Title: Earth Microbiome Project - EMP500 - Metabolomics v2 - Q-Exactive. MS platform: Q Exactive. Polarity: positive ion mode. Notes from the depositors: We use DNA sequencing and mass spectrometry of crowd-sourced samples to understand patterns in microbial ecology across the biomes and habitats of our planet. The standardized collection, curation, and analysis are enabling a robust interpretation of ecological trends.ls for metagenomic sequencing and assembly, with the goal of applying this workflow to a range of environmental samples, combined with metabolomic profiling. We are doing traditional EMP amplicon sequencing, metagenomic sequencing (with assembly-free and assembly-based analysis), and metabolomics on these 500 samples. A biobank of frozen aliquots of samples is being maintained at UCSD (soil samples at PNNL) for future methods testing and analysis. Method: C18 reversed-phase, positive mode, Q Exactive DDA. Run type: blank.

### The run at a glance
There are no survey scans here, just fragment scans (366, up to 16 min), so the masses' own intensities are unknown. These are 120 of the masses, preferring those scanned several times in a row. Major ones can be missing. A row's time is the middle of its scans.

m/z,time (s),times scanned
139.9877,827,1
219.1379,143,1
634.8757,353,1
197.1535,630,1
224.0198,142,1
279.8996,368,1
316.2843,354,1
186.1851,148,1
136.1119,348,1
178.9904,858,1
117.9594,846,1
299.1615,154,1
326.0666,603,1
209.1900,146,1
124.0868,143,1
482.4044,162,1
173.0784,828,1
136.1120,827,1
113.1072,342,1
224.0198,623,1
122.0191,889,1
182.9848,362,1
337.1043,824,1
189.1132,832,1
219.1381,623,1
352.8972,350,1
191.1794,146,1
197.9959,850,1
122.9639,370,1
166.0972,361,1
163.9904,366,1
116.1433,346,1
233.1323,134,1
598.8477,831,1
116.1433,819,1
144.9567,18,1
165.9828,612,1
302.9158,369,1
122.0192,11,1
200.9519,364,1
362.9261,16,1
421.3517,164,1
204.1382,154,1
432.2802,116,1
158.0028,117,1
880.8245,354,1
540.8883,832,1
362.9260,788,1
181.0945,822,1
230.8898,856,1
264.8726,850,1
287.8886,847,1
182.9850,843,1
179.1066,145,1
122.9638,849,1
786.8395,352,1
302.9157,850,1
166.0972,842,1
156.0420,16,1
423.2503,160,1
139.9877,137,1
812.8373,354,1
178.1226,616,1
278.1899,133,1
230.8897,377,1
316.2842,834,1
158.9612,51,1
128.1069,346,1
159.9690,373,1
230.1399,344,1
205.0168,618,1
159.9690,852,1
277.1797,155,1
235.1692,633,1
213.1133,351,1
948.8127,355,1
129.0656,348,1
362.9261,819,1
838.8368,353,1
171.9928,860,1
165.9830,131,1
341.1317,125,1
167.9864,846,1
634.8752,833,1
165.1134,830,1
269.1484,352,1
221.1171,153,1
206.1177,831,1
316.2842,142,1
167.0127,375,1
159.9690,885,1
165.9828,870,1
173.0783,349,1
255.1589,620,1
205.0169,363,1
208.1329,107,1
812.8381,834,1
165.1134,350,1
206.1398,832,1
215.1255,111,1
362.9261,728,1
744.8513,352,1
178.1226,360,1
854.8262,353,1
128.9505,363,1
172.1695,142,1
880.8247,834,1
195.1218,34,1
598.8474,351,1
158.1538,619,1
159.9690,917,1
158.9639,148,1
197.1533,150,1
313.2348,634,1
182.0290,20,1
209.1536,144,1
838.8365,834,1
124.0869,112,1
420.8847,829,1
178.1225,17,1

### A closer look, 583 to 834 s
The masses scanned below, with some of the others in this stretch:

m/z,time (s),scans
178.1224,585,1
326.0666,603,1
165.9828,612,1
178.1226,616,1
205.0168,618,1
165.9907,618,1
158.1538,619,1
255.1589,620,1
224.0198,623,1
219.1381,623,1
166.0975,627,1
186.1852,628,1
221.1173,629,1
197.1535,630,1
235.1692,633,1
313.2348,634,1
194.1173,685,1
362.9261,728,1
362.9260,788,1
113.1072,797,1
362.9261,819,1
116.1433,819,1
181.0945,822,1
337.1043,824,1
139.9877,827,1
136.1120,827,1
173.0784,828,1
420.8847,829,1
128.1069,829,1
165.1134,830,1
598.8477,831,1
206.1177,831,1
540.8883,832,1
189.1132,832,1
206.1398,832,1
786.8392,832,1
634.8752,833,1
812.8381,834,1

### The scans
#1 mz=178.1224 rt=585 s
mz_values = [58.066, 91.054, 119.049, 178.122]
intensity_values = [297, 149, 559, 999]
Ion formula C11H16NO+; adduct and structure open. (p = 1.00). Class: Benzene and substituted derivatives.
Chance of each structure for C11H16NO [M]+:
  (3-formylphenyl)methyl-trimethylazanium, C[N+](C)(C)Cc1cccc(C=O)c1: 0.18
  (2-formylphenyl)methyl-trimethylazanium, C[N+](C)(C)Cc1ccccc1C=O: 0.18
  trimethyl(phenacyl)azanium, C[N+](C)(C)CC(=O)c1ccccc1: 0.16
  (4-formylphenyl)methyl-trimethylazanium, C[N+](C)(C)Cc1ccc(C=O)cc1: 0.04
  not listed: 0.44
Assigned peaks:
  178.122 = C11H16NO+ (precursor)
  119.049 = C8H7O+ (C3H9N lost)
  91.054 = C7H7+ (C4H9NO lost)
  58.066 = C3H8N+

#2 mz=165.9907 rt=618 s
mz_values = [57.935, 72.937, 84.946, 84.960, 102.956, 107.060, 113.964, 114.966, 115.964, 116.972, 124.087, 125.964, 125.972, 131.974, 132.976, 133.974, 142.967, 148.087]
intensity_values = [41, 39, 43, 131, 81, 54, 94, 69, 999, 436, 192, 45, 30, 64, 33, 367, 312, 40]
Likely inorganic or metal-containing ion. (p = 0.80)

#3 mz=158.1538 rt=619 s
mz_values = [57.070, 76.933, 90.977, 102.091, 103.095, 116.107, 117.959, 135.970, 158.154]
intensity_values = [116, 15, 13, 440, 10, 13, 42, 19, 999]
C9H20NO+; most likely C9H19NO as [M+H]+. No structure assigned. (p = 0.97).
Assigned peaks:
  158.154 = C9H20NO+ (precursor)
  102.091 = C5H12NO+ (C4H8 lost)
  57.070 = C4H9+

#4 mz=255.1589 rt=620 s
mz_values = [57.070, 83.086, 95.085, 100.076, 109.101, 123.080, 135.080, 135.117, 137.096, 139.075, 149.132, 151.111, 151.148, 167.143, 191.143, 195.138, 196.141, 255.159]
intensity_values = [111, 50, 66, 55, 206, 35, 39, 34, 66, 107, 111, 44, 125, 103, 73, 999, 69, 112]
Ion formula C14H23O4+; adduct and structure open. (p = 0.99).
Assigned peaks:
  255.159 = C14H23O4+ (precursor)
  195.138 = C12H19O2+ (C2H4O2 lost)
  191.143 = C13H19O+ (CH2O2 + H2O lost)
  167.143 = C11H19O+ (C3H4O3 lost)
  151.148 = C11H19+
  151.111 = C10H15O+
  149.132 = C11H17+
  139.075 = C8H11O2+
  137.096 = C9H13O+
  109.101 = C8H13+
  95.085 = C7H11+
  83.086 = C6H11+
  57.070 = C4H9+

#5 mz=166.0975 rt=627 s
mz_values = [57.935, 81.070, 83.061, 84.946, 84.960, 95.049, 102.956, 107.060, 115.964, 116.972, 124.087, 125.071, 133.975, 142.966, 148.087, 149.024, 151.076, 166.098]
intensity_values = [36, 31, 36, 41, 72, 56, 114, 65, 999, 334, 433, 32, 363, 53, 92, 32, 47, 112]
C8H12N3O+; most likely C8H11N3O as [M+H]+. No structure assigned. Much of the strong signal is not assigned to this ion.

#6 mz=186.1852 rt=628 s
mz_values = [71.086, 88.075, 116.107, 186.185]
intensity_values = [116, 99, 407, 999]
C11H24NO+; most likely C11H23NO as [M+H]+. No structure assigned. (p = 0.99).
Chance of each structure for C11H23NO [M+H]+:
  N-[(2S)-2-methylbutyl]hexanamide, CCCCCC(=O)NCC(C)CC: 0.28
  N-pentylhexanamide, CCCCCNC(=O)CCCCC: 0.04
  CCC(C)CNC(=O)C(C)C(C)C (in silico): 0.03
  not listed: 0.65
Assigned peaks:
  186.185 = C11H24NO+ (precursor)
  116.107 = C6H14NO+ (C5H10 lost)
  88.075 = C4H10NO+ (C7H14 lost)
  71.086 = C5H11+

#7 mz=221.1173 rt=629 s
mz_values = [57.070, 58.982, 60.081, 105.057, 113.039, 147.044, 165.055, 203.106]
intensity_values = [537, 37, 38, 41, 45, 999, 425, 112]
Ion formula C13H17O3+; adduct and structure open. (p = 1.00). Class: Cinnamic acids and derivatives.
Assigned peaks:
  203.106 = C13H15O2+ (H2O lost)
  165.055 = C9H9O3+ (C4H8 lost)
  147.044 = C9H7O2+ (C4H10O lost)
  113.039 = C9H5+
  57.070 = C4H9+

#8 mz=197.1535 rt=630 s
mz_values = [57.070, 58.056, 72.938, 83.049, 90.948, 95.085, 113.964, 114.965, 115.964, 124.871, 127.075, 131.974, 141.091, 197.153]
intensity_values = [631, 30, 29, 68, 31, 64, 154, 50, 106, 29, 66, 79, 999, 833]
C12H21O2+; most likely C12H20O2 as [M+H]+. No structure assigned. (p = 0.96).
Chance of each structure for C12H20O2 [M+H]+:
  2-tert-butyl-5,5-dimethylcyclohexane-1,3-dione, CC1(C)CC(=O)C(C(C)(C)C)C(=O)C1: 0.26
  5,5-dimethyl-3-(2-methylpropoxy)cyclohex-2-en-1-one, CC(C)COC1=CC(=O)CC(C)(C)C1: 0.06
  not listed: 0.68
Assigned peaks:
  197.153 = C12H21O2+ (precursor)
  141.091 = C8H13O2+ (C4H8 lost)
  127.075 = C7H11O2+ (C5H10 lost)
  95.085 = C7H11+
  83.049 = C5H7O+
  57.070 = C4H9+

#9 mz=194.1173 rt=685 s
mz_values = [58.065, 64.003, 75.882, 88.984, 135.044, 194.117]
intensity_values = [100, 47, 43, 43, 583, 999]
C11H16NO2+; most likely C11H15NO2 as [M+H]+. No structure assigned. (p = 0.92).
Chance of each structure for C11H15NO2 [M+H]+:
  1,3-Benzodioxolylbutanamine, CCC(N)Cc1ccc2c(c1)OCO2: 0.13
  CNC(C)Cc1cccc(C(=O)O)c1 (in silico): 0.07
  not listed: 0.80
Assigned peaks:
  194.117 = C11H16NO2+ (precursor)
  135.044 = C8H7O2+ (C3H9N lost)
  58.065 = C3H8N+

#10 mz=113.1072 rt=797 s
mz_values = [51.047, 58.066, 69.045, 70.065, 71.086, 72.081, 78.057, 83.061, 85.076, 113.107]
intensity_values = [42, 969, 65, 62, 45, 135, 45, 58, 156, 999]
C6H13N2+; most likely C6H12N2 as [M+H]+. No structure assigned. (p = 0.86).
Assigned peaks:
  113.107 = C6H13N2+ (precursor)
  85.076 = C4H9N2+ (C2H4 lost)
  83.061 = C4H7N2+ (C2H6 lost)
  72.081 = C4H10N+ (C2H3N lost)
  71.086 = C5H11+ (CH2N2 lost)
  70.065 = C4H8N+ (C2H5N lost)
  69.045 = C3H5N2+ (C3H8 lost)
  58.066 = C3H8N+ (C3H5N lost)

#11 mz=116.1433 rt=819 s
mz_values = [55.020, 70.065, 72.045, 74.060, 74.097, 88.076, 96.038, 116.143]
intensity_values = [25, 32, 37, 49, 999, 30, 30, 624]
C7H18N+; most likely C7H17N as [M+H]+. No structure assigned. (p = 0.95).
Assigned peaks:
  116.143 = C7H18N+ (precursor)
  74.097 = C4H12N+ (C3H6 lost)

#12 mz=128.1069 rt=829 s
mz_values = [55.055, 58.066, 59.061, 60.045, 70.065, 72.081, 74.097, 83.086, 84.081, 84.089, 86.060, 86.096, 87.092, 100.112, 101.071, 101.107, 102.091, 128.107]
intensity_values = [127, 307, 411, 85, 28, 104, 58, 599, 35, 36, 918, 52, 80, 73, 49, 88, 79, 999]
Ion formula C7H14NO+; adduct and structure open. (p = 1.00).
Assigned peaks:
  128.107 = C7H14NO+ (precursor)
  102.091 = C5H12NO+ (C2H2 lost)
  100.112 = C6H14N+ (CO lost)
  86.096 = C5H12N+ (C2H2O lost)
  86.060 = C4H8NO+ (C3H6 lost)
  83.086 = C6H11+ (CH3NO lost)
  74.097 = C4H12N+ (C3H2O lost)
  72.081 = C4H10N+ (C3H4O lost)
  60.045 = C2H6NO+ (C5H8 lost)
  58.066 = C3H8N+ (C4H6O lost)
  55.055 = C4H7+ (C3H7NO lost)

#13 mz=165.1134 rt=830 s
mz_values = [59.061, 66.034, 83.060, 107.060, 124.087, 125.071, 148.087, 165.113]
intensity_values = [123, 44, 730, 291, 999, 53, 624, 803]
Ion formula C8H13N4+; adduct and structure open. (p = 1.00).
Assigned peaks:
  165.113 = C8H13N4+ (precursor)
  148.087 = C8H10N3+ (NH3 lost)
  124.087 = C6H10N3+ (C2H3N lost)
  107.060 = C6H7N2+ (C2H6N2 lost)
  83.060 = C4H7N2+ (C4H6N2 lost)
  66.034 = C4H4N+ (C4H9N3 lost)
  59.061 = C2H7N2+

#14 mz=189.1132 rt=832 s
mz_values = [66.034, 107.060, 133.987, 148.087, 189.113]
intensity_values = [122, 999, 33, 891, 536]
Ion formula C10H13N4+; adduct and structure open. (p = 1.00).
Assigned peaks:
  189.113 = C10H13N4+ (precursor)
  148.087 = C8H10N3+ (C2H3N lost)
  107.060 = C6H7N2+ (C4H6N2 lost)
  66.034 = C4H4N+

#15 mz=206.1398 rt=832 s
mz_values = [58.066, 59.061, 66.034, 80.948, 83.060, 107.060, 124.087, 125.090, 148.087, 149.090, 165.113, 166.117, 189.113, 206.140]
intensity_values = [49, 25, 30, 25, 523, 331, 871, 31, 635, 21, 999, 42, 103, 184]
Ion formula C10H16N5+; adduct and structure open. (p = 1.00).
Assigned peaks:
  206.140 = C10H16N5+ (precursor)
  189.113 = C10H13N4+ (NH3 lost)
  165.113 = C8H13N4+ (C2H3N lost)
  148.087 = C8H10N3+ (C2H6N2 lost)
  124.087 = C6H10N3+ (C4H6N2 lost)
  107.060 = C6H7N2+ (C4H9N3 lost)
  83.060 = C4H7N2+
  58.066 = C3H8N+

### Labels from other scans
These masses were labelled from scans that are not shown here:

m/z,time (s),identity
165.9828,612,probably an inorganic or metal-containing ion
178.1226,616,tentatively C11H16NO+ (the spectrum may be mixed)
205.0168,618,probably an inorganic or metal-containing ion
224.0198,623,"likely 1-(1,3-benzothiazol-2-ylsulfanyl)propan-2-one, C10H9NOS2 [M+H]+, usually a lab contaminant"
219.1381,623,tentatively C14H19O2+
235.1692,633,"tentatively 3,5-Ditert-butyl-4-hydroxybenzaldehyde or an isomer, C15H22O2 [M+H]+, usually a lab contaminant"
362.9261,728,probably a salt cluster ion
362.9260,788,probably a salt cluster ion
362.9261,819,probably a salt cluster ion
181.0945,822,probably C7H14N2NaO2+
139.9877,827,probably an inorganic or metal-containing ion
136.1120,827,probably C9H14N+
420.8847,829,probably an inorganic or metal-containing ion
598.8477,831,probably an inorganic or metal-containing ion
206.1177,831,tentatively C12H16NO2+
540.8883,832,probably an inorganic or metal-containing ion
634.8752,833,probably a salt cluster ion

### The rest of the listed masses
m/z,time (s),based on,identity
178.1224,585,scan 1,C11H16NO+
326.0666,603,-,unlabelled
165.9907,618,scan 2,probably an inorganic or metal-containing ion
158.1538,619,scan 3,probably C9H19NO [M+H]+
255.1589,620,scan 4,C14H23O4+
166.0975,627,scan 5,probably C8H11N3O [M+H]+ (the spectrum may be mixed)
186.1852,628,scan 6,probably C11H23NO [M+H]+
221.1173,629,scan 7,C13H17O3+
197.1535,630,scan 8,probably C12H20O2 [M+H]+
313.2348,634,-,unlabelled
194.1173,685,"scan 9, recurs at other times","probably C11H15NO2 [M+H]+ (perhaps background, or a peak's tail)"
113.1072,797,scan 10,probably C6H12N2 [M+H]+
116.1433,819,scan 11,probably C7H17N [M+H]+
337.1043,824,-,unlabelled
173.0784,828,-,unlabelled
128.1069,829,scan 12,C7H14NO+
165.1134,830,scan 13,C8H13N4+
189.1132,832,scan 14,C10H13N4+
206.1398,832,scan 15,C10H16N5+
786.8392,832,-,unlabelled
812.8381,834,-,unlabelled